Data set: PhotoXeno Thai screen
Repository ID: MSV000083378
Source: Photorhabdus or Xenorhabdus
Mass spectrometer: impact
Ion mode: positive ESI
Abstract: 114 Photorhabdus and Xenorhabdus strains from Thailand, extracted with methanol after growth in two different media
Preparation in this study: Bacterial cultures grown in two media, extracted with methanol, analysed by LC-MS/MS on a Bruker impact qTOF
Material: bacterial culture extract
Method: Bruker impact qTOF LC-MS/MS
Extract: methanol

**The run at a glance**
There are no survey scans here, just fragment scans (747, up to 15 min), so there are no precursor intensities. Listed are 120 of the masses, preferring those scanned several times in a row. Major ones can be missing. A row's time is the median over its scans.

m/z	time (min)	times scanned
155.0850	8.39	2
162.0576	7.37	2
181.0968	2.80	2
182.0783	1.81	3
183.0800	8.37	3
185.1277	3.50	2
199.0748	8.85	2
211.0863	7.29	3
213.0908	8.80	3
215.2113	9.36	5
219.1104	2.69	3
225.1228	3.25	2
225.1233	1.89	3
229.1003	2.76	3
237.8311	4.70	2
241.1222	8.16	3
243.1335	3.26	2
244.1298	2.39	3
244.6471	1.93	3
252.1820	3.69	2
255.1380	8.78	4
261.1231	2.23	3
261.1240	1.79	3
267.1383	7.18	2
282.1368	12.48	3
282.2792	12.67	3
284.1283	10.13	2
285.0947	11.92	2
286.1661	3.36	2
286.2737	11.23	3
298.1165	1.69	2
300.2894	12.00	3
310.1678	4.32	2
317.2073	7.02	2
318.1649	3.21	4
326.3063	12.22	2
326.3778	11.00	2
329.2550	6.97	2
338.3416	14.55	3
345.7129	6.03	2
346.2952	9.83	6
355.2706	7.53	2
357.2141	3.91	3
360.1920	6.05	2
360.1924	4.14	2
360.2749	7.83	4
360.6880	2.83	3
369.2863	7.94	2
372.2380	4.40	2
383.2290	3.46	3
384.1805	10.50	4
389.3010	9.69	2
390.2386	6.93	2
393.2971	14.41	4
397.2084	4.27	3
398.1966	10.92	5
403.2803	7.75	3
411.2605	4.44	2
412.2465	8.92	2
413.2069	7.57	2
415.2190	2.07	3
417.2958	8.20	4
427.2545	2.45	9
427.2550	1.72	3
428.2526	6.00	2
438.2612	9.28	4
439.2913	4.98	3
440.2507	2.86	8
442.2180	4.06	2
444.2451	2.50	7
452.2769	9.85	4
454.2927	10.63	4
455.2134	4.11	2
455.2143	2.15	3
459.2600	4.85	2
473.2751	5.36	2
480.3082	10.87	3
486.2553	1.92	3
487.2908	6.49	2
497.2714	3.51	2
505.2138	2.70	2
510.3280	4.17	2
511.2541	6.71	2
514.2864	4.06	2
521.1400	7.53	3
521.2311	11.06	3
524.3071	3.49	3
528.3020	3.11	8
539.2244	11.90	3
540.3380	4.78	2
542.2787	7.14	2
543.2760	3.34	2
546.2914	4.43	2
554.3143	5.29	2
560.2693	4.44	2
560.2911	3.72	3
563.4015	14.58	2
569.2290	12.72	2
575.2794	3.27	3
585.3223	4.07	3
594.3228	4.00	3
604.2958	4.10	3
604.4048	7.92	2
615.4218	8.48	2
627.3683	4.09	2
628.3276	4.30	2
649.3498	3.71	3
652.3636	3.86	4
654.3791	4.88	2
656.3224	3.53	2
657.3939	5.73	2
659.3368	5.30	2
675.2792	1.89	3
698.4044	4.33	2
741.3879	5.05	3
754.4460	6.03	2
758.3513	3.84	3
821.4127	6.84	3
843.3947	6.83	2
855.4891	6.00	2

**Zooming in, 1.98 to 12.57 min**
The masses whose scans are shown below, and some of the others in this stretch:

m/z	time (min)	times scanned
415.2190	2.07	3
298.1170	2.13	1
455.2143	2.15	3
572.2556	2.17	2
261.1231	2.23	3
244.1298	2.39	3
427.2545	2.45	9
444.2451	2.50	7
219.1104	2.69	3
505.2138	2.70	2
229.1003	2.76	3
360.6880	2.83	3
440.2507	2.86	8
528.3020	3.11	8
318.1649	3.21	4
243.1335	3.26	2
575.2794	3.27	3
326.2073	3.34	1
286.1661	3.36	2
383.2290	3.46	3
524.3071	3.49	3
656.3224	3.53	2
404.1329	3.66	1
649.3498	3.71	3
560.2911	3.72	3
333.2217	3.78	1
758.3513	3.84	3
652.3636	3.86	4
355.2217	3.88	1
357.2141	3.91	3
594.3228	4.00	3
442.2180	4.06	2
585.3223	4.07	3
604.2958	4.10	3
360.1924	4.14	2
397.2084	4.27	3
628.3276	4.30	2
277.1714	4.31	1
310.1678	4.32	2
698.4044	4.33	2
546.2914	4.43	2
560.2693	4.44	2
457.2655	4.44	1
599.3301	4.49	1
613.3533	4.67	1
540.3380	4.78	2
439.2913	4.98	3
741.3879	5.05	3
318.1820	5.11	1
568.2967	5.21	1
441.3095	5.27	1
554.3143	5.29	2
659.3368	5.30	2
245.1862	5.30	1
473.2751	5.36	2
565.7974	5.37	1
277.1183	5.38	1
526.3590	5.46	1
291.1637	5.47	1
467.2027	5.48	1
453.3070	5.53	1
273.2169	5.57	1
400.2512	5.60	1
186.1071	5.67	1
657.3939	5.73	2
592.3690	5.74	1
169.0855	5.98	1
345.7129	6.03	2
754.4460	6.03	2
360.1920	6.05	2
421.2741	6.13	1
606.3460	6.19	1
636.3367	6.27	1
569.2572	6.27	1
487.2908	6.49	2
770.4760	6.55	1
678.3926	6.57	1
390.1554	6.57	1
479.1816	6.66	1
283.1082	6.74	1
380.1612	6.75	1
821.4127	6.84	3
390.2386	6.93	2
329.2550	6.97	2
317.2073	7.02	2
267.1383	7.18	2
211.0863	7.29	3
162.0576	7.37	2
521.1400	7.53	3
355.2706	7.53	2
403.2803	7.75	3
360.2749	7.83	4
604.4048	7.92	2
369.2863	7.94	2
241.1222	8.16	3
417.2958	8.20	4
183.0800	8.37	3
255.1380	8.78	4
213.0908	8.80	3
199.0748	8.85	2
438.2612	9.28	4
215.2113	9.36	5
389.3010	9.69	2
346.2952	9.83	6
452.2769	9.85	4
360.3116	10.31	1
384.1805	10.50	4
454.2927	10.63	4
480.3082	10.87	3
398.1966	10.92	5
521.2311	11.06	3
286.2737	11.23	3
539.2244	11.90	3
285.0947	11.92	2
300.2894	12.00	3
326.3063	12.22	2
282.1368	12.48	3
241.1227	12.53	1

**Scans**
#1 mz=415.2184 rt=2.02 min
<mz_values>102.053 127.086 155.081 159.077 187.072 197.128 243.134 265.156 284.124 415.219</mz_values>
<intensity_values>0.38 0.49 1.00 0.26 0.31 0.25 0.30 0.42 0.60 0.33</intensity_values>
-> Likely formula C18H30N4O7 ([M+H]+, ion C18H31N4O7+).
Annotated peaks: m/z 102.053 C4H8NO2+; m/z 127.086 C6H11N2O+; m/z 155.081 C7H11N2O2+; m/z 159.077 C6H11N2O3+; m/z 187.072 C7H11N2O4+; m/z 197.128 C10H17N2O2+; m/z 415.219 C18H31N4O7+ (precursor)

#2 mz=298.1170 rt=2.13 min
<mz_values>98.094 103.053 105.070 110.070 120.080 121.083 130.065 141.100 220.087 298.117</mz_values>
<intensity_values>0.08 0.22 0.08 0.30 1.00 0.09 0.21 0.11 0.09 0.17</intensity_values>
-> Ranked ion formulas (unconfirmed): C16H16N3O3+ 0.78. Top candidate: [M+H]+ of C16H15N3O3. Assuming C16H16N3O3+: assigned product ions: 220.087 C14H10N3+, 130.065 C9H8N+, 110.070 C5H8N3+, 105.070 C8H9+, 103.053 C8H7+. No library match.

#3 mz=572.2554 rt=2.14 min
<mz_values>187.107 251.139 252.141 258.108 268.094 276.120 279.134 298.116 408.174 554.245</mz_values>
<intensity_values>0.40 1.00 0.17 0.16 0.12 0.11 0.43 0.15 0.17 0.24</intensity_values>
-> Neutral losses: H2O to 554.245. Ranked ion formulas (unconfirmed): C25H44NNaO10P+ 0.36; C29H38N3O9+ 0.09. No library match.

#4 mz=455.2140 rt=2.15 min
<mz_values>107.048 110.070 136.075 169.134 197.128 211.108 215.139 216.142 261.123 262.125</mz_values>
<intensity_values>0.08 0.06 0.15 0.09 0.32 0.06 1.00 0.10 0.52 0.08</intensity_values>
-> Likely formula C20H30N4O8 ([M+H]+, ion C20H31N4O8+).
Structure candidates for C20H30N4O8 [M+H]+, most likely first: CC(C)C(NC(=O)C1CCCN1C(=O)C(CCC(=O)O)NC(=O)C1CCC(=O)N1)C(=O)O (in silico) 0.13; something else 0.87
Annotated peaks: m/z 107.048 C7H7O+; m/z 110.070 C5H8N3+; m/z 136.075 C8H10NO+; m/z 169.134 C9H17N2O+; m/z 197.128 C10H17N2O2+; m/z 211.108 C10H15N2O3+; m/z 215.139 C10H19N2O3+

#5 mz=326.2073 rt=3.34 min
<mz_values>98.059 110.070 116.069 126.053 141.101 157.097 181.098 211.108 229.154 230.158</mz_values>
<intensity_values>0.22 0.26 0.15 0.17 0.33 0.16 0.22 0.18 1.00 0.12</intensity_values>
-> By mass alone: 116.069 C5H10NO2+. No confident formula. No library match.

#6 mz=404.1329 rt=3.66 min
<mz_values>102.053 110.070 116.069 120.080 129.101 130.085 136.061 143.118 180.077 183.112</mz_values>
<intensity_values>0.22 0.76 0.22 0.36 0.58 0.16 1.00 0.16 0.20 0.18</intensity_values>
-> By mass alone: 116.069 C5H10NO2+, 102.053 C4H8NO2+. No confident formula. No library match.

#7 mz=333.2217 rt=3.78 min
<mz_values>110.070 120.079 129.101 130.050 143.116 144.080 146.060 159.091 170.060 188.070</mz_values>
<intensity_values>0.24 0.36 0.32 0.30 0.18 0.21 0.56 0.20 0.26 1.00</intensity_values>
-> No confident formula. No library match.

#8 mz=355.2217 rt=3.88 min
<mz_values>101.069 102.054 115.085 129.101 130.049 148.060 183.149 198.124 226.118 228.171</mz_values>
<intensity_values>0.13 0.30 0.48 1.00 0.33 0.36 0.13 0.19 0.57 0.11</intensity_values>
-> By mass alone: 115.085 C5H11N2O+, 102.054 C4H8NO2+, 101.069 C4H9N2O+. No confident formula. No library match.

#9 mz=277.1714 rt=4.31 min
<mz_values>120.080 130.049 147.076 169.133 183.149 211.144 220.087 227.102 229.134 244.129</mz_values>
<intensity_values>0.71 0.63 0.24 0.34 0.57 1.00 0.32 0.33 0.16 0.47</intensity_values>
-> No confident formula. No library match.

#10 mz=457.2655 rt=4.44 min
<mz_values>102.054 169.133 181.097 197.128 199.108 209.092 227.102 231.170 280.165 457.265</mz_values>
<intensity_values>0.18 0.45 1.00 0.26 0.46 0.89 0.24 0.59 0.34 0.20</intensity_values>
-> Likely formula C21H36N4O7 ([M+H]+, ion C21H37N4O7+). This scan alone may not settle the call.
Structure candidates for C21H36N4O7 [M+H]+, most likely first: CC(C)CC(NC(=O)C(NC(=O)C1CCCN1C(=O)C(N)CCC(=O)O)C(C)C)C(=O)O (in silico) 0.05; CCC(C)C(NC(=O)C(NC(=O)C1CCCN1C(=O)C(N)CCC(=O)O)C(C)C)C(=O)O (in silico) 0.05; something else 0.90
Annotated peaks: m/z 102.054 C4H8NO2+; m/z 169.133 C9H17N2O+; m/z 181.097 C9H13N2O2+; m/z 197.128 C10H17N2O2+; m/z 199.108 C9H15N2O3+; m/z 209.092 C10H13N2O3+; m/z 227.102 C10H15N2O4+; m/z 231.170 C11H23N2O3+; m/z 457.265 C21H37N4O7+ (precursor)

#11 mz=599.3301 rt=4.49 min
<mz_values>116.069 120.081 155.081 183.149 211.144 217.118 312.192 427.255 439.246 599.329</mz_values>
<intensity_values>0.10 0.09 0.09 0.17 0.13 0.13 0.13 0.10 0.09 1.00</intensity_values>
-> Likely formula C29H42N8O6 ([M+H]+, ion C29H43N8O6+). This scan alone may not settle the call.
Annotated peaks: m/z 116.069 C5H10NO2+; m/z 155.081 C7H11N2O2+; m/z 183.149 C10H19N2O+; m/z 211.144 C11H19N2O2+; m/z 599.329 C29H43N8O6+ (precursor)

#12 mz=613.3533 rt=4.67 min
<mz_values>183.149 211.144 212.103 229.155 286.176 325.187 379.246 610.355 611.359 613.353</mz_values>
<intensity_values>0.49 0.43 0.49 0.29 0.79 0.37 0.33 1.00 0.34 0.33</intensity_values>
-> Likely formula C28H48N6O9 ([M+H]+, ion C28H49N6O9+). This scan alone may not settle the call.
Annotated peaks: m/z 183.149 C10H19N2O+; m/z 212.103 C9H14N3O3+; m/z 613.353 C28H49N6O9+ (precursor)

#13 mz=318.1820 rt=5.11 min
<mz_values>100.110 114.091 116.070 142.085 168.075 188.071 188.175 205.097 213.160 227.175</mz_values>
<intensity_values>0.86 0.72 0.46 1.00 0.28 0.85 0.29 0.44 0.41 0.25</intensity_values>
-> By mass alone: 116.070 C5H10NO2+, 100.110 C6H14N+. No confident formula. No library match.

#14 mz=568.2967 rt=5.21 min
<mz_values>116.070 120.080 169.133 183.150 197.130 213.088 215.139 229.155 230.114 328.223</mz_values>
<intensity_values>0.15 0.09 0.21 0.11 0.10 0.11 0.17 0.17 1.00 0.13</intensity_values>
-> Likely formula C26H41N5O9 ([M+H]+, ion C26H42N5O9+). This scan alone may not settle the call.
Annotated peaks: m/z 116.070 C5H10NO2+; m/z 169.133 C9H17N2O+; m/z 183.150 C10H19N2O+; m/z 197.130 C15H17+; m/z 215.139 C10H19N2O3+

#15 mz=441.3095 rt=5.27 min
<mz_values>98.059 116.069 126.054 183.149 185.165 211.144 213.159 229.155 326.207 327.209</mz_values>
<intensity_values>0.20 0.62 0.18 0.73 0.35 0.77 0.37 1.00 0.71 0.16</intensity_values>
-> Ion formula probably C22H41N4O5+. This scan alone may not settle the call.
Annotated peaks: m/z 98.059 C5H8NO+; m/z 116.069 C5H10NO2+; m/z 126.054 C6H8NO2+; m/z 183.149 C10H19N2O+; m/z 185.165 C10H21N2O+; m/z 211.144 C11H19N2O2+; m/z 213.159 C11H21N2O2+

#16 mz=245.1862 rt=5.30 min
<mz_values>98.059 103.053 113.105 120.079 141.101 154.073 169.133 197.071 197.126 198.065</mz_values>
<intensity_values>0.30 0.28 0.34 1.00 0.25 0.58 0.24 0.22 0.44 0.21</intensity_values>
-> By mass alone: 113.105 C6H13N2+. No confident formula. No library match.

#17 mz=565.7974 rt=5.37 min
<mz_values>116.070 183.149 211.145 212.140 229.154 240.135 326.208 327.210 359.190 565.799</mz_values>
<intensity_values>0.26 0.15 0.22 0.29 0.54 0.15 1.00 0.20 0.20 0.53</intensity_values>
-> By mass alone: 116.070 C5H10NO2+. No confident formula. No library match.

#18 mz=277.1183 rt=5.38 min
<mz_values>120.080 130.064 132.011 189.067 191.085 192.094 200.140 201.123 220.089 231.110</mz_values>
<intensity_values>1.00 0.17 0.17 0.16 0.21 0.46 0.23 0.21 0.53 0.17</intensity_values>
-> Ranked ion formulas (unconfirmed): C11H21N2O4S+ 0.09. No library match.

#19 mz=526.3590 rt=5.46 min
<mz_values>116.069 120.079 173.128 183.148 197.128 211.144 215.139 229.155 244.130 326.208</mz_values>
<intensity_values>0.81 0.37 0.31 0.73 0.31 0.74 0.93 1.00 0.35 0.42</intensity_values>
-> Ion formula probably C26H48N5O6+. This scan alone may not settle the call.
Annotated peaks: m/z 116.069 C5H10NO2+; m/z 173.128 C8H17N2O2+; m/z 183.148 C10H19N2O+; m/z 197.128 C10H17N2O2+; m/z 215.139 C10H19N2O3+; m/z 326.208 C16H28N3O4+

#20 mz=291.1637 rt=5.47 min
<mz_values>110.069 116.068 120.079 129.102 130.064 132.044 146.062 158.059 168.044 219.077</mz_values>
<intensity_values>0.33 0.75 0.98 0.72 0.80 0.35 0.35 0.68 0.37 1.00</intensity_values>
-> By mass alone: 116.068 C5H10NO2+. No confident formula. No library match.

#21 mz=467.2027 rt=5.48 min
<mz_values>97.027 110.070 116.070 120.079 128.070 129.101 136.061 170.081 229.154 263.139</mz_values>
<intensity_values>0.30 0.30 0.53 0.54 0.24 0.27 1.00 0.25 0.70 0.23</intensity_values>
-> By mass alone: 116.070 C5H10NO2+. No confident formula. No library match.

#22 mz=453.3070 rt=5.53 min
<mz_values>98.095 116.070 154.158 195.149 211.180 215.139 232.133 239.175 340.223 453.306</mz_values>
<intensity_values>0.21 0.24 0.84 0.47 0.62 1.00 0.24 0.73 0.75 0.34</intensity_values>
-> Likely formula C23H40N4O5 ([M+H]+, ion C23H41N4O5+).
Annotated peaks: m/z 98.095 C6H12N+; m/z 116.070 C5H10NO2+; m/z 154.158 C10H20N+; m/z 195.149 C11H19N2O+; m/z 211.180 C12H23N2O+; m/z 215.139 C10H19N2O3+; m/z 232.133 C14H18NO2+; m/z 239.175 C13H23N2O2+; m/z 453.306 C23H41N4O5+ (precursor)

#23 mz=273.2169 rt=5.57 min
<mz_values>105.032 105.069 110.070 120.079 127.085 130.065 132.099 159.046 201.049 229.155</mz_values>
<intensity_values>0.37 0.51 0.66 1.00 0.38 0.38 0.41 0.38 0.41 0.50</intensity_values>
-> No confident formula. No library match.

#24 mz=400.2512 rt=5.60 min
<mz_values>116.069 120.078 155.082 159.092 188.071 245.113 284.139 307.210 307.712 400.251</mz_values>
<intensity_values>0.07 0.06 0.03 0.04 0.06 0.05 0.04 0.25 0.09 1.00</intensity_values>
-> Reads as metal adduct ion.

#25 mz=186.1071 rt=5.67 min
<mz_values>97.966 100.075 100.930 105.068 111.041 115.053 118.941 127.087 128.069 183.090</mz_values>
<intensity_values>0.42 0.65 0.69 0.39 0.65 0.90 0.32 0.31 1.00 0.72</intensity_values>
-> No confident formula. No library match.

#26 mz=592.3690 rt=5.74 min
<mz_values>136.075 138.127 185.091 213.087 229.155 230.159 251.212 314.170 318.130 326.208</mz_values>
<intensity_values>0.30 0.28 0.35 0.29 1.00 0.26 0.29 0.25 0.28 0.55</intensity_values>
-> No confident formula. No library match.

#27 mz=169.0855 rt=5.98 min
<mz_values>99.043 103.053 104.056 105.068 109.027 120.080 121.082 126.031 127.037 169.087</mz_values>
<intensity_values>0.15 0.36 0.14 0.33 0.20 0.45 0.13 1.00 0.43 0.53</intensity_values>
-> No confident formula. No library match.

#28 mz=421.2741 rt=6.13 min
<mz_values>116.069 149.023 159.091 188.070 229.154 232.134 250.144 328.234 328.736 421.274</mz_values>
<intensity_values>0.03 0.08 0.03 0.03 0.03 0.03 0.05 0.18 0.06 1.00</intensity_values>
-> By mass alone: 116.069 C5H10NO2+. No confident formula. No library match.

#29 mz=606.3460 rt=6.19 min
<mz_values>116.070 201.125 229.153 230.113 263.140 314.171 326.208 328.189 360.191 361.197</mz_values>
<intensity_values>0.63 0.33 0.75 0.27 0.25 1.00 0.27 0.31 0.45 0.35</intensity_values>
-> By mass alone: 116.070 C5H10NO2+. No confident formula. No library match.

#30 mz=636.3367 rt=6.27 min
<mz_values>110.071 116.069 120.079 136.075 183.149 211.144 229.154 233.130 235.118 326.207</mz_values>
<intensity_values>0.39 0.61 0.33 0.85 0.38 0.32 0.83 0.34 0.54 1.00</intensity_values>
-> By mass alone: 116.069 C5H10NO2+. No confident formula. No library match.

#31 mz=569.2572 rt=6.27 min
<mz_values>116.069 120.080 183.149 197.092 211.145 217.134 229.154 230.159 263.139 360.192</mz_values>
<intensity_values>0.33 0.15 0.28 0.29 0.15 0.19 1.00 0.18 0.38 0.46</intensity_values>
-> Ion formula probably C27H38N4NaO8+. This ion alone may not settle the call.
Annotated peaks: m/z 116.069 C5H10NO2+; m/z 183.149 C10H19N2O+; m/z 217.134 C13H17N2O+

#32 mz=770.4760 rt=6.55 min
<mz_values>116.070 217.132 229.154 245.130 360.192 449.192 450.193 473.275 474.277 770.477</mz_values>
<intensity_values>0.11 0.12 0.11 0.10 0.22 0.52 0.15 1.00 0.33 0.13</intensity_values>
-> Likely formula C40H63N7O8 ([M+H]+, ion C40H64N7O8+). This scan alone may not settle the call.
Structure candidates for C40H63N7O8 [M+H]+, most likely first: CC(C)CC(NC(=O)C(Cc1ccccc1)NC(=O)C1CCCN1C(=O)C1CCCN1C(=O)C(NC(=O)C(NC(=O)C(N)C(C)C)C(C)C)C(C)C)C(=O)O (in silico) 0.13; something else 0.87
Annotated peaks: m/z 116.070 C5H10NO2+; m/z 217.132 C13H17N2O+; m/z 229.154 C11H21N2O3+; m/z 770.477 C40H64N7O8+ (precursor)

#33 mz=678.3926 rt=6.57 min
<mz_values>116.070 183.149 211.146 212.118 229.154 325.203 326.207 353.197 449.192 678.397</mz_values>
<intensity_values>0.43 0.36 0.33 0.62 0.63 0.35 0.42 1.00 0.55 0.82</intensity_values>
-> By mass alone: 116.070 C5H10NO2+. No confident formula. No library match.

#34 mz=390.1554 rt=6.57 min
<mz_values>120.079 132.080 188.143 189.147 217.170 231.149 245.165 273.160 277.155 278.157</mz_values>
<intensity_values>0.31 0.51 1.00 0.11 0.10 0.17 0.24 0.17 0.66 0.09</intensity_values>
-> Ion formula probably C20H24NO7+. This scan alone may not settle the call.
Structure candidates for C20H23NO7 [M+H]+, most likely first: AI-77-F, CC(C)CC(NC(=O)C(O)C1C=CC(=O)O1)C1Cc2cccc(O)c2C(=O)O1 0.37; something else 0.63
Annotated peaks: m/z 132.080 C9H10N+; m/z 188.143 C13H18N+

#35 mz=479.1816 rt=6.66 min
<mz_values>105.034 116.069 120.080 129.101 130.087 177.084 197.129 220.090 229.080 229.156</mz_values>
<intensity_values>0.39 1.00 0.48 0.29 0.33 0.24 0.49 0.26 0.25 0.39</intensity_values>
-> By mass alone: 116.069 C5H10NO2+. No confident formula. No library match.

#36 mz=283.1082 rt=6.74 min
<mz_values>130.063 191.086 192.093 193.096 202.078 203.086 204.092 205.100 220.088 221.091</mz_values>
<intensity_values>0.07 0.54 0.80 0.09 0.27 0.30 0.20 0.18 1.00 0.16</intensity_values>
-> Likely calcium adduct ion: CaC12H21NO4+.

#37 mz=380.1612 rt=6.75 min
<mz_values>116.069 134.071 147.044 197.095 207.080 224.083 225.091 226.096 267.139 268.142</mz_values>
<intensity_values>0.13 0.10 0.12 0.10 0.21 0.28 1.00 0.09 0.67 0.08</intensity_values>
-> By mass alone: 116.069 C5H10NO2+. Ranked ion formulas (unconfirmed): C18H26N3O4S+ 0.19. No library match.

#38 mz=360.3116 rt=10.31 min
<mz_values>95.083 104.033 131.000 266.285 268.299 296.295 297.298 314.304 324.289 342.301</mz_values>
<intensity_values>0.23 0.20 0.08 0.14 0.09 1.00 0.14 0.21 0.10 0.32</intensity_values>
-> Likely formula C20H41NO4 ([M+H]+, ion C20H42NO4+).
Annotated peaks: m/z 95.083 C7H11+; m/z 104.033 C3H6NO3+; m/z 266.285 C18H36N+ (loss of C2H6O4); m/z 268.299 C18H38N+ (loss of C2H4O4); m/z 296.295 C19H38NO+ (loss of CH2O2 + H2O); m/z 314.304 C19H40NO2+ (loss of CH2O2); m/z 324.289 C20H38NO2+ (loss of 2 H2O); m/z 342.301 C20H40NO3+ (loss of H2O)

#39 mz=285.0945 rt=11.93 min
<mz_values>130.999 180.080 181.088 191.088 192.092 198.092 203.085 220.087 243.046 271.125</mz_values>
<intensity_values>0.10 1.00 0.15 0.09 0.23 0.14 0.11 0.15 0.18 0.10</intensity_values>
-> Neutral losses: C3H6 to 243.046. Ranked ion formulas (unconfirmed): C12H12F3N4O+ 0.09. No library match.

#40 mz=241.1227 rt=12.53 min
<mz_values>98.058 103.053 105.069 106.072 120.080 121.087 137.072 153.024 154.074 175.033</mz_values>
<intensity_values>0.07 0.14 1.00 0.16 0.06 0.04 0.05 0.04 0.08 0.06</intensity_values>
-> Ion formula probably C16H17O2+.
Structure candidates for C16H16O2 [M+H]+, most likely first: Phenethyl phenylacetate, O=C(Cc1ccccc1)OCCc1ccccc1 0.10; something else 0.90
Annotated peaks: m/z 103.053 C8H7+; m/z 105.069 C8H9+

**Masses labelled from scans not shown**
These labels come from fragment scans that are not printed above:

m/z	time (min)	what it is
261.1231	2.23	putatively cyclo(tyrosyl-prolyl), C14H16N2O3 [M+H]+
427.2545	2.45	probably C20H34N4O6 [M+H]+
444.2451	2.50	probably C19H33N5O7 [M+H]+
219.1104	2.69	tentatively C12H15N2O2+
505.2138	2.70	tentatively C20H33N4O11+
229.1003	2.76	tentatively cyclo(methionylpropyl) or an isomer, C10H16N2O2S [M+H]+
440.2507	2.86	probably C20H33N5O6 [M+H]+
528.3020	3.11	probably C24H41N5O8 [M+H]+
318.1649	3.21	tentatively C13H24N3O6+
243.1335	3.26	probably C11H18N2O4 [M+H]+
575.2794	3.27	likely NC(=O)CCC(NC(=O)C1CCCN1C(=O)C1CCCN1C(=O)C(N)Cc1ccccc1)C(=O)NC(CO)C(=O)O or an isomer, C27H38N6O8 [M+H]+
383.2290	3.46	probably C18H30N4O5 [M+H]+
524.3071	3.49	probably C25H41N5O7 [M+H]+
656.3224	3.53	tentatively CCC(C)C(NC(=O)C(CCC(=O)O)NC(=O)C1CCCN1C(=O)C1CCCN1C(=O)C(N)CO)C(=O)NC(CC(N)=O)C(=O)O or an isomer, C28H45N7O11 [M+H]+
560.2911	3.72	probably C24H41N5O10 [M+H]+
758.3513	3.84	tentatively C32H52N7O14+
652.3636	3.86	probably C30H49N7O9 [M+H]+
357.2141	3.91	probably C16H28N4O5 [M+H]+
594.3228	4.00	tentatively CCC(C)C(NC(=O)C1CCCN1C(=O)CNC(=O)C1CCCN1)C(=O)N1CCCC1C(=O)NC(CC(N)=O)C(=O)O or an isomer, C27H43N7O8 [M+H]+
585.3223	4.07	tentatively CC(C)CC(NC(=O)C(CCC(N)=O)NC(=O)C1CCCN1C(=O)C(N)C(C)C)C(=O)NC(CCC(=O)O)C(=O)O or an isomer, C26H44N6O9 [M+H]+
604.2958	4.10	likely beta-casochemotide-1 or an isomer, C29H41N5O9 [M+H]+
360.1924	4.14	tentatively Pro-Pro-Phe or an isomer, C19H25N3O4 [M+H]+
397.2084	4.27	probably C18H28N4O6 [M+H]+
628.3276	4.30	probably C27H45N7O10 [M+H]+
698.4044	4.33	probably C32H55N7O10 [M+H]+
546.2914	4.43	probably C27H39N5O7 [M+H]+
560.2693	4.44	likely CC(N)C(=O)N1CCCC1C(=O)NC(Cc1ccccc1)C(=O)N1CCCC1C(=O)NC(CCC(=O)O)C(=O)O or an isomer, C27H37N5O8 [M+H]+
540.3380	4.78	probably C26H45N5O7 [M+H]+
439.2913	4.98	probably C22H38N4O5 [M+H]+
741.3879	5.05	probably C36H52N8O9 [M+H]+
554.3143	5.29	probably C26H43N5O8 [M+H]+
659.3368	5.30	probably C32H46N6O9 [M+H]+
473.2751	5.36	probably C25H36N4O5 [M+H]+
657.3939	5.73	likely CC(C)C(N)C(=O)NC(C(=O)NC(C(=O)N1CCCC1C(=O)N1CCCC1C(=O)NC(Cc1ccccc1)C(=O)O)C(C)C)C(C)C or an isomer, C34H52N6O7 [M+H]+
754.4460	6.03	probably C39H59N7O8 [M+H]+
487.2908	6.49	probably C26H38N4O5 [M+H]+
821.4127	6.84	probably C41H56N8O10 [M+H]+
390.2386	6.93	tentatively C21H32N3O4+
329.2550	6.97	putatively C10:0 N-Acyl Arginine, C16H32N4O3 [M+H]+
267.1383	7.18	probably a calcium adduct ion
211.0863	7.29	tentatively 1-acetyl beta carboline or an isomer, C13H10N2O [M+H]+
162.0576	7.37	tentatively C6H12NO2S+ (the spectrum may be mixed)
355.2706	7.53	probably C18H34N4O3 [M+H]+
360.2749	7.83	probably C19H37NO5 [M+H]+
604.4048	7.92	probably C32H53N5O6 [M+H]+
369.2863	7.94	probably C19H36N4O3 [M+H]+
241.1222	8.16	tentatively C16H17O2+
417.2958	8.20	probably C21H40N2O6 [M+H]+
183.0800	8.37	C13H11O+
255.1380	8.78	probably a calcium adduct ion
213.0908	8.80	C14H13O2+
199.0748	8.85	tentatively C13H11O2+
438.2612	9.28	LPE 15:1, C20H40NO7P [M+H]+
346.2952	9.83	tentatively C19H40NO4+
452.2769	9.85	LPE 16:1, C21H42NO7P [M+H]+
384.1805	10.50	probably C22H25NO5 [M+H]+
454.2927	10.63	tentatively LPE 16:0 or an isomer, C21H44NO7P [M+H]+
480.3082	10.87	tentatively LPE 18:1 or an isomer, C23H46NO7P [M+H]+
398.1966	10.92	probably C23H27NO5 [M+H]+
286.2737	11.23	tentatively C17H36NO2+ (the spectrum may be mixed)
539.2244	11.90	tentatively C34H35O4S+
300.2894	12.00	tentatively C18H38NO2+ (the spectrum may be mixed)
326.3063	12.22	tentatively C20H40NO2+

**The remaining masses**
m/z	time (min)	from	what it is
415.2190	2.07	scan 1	probably C18H30N4O7 [M+H]+
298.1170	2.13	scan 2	unassigned
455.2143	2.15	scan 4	probably C20H30N4O8 [M+H]+
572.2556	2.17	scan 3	unassigned
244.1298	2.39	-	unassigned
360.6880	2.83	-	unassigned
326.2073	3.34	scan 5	unassigned
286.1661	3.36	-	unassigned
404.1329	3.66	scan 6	unassigned
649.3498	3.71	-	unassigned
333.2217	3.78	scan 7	unassigned
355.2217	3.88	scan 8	unassigned
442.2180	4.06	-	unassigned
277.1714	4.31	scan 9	unassigned
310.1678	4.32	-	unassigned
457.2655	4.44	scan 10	probably C21H36N4O7 [M+H]+
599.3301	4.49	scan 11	probably C29H42N8O6 [M+H]+
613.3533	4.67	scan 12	probably C28H48N6O9 [M+H]+
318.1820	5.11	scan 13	unassigned
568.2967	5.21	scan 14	probably C26H41N5O9 [M+H]+
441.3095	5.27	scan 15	tentatively C22H41N4O5+
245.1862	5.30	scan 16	unassigned
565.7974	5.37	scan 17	unassigned
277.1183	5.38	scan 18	unassigned
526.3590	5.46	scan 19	tentatively C26H48N5O6+
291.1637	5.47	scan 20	unassigned
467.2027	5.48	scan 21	unassigned
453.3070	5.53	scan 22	probably C23H40N4O5 [M+H]+
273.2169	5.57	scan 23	unassigned
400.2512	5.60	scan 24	probably a metal adduct ion
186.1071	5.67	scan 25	unassigned
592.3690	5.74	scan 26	unassigned
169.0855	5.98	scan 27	unassigned
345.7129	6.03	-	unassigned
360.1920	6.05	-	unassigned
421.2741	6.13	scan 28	unassigned
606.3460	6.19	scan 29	unassigned
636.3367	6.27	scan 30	unassigned
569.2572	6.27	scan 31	tentatively C27H38N4NaO8+
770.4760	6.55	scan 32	probably C40H63N7O8 [M+H]+
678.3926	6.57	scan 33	unassigned
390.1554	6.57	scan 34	tentatively C20H24NO7+
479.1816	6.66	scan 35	unassigned
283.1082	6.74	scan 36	probably a calcium adduct ion
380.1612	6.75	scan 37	unassigned
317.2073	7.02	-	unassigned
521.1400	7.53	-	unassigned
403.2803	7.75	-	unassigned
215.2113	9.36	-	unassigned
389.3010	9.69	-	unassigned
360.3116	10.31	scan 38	probably C20H41NO4 [M+H]+
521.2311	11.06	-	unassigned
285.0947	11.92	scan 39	unassigned
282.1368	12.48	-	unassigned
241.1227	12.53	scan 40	tentatively C16H17O2+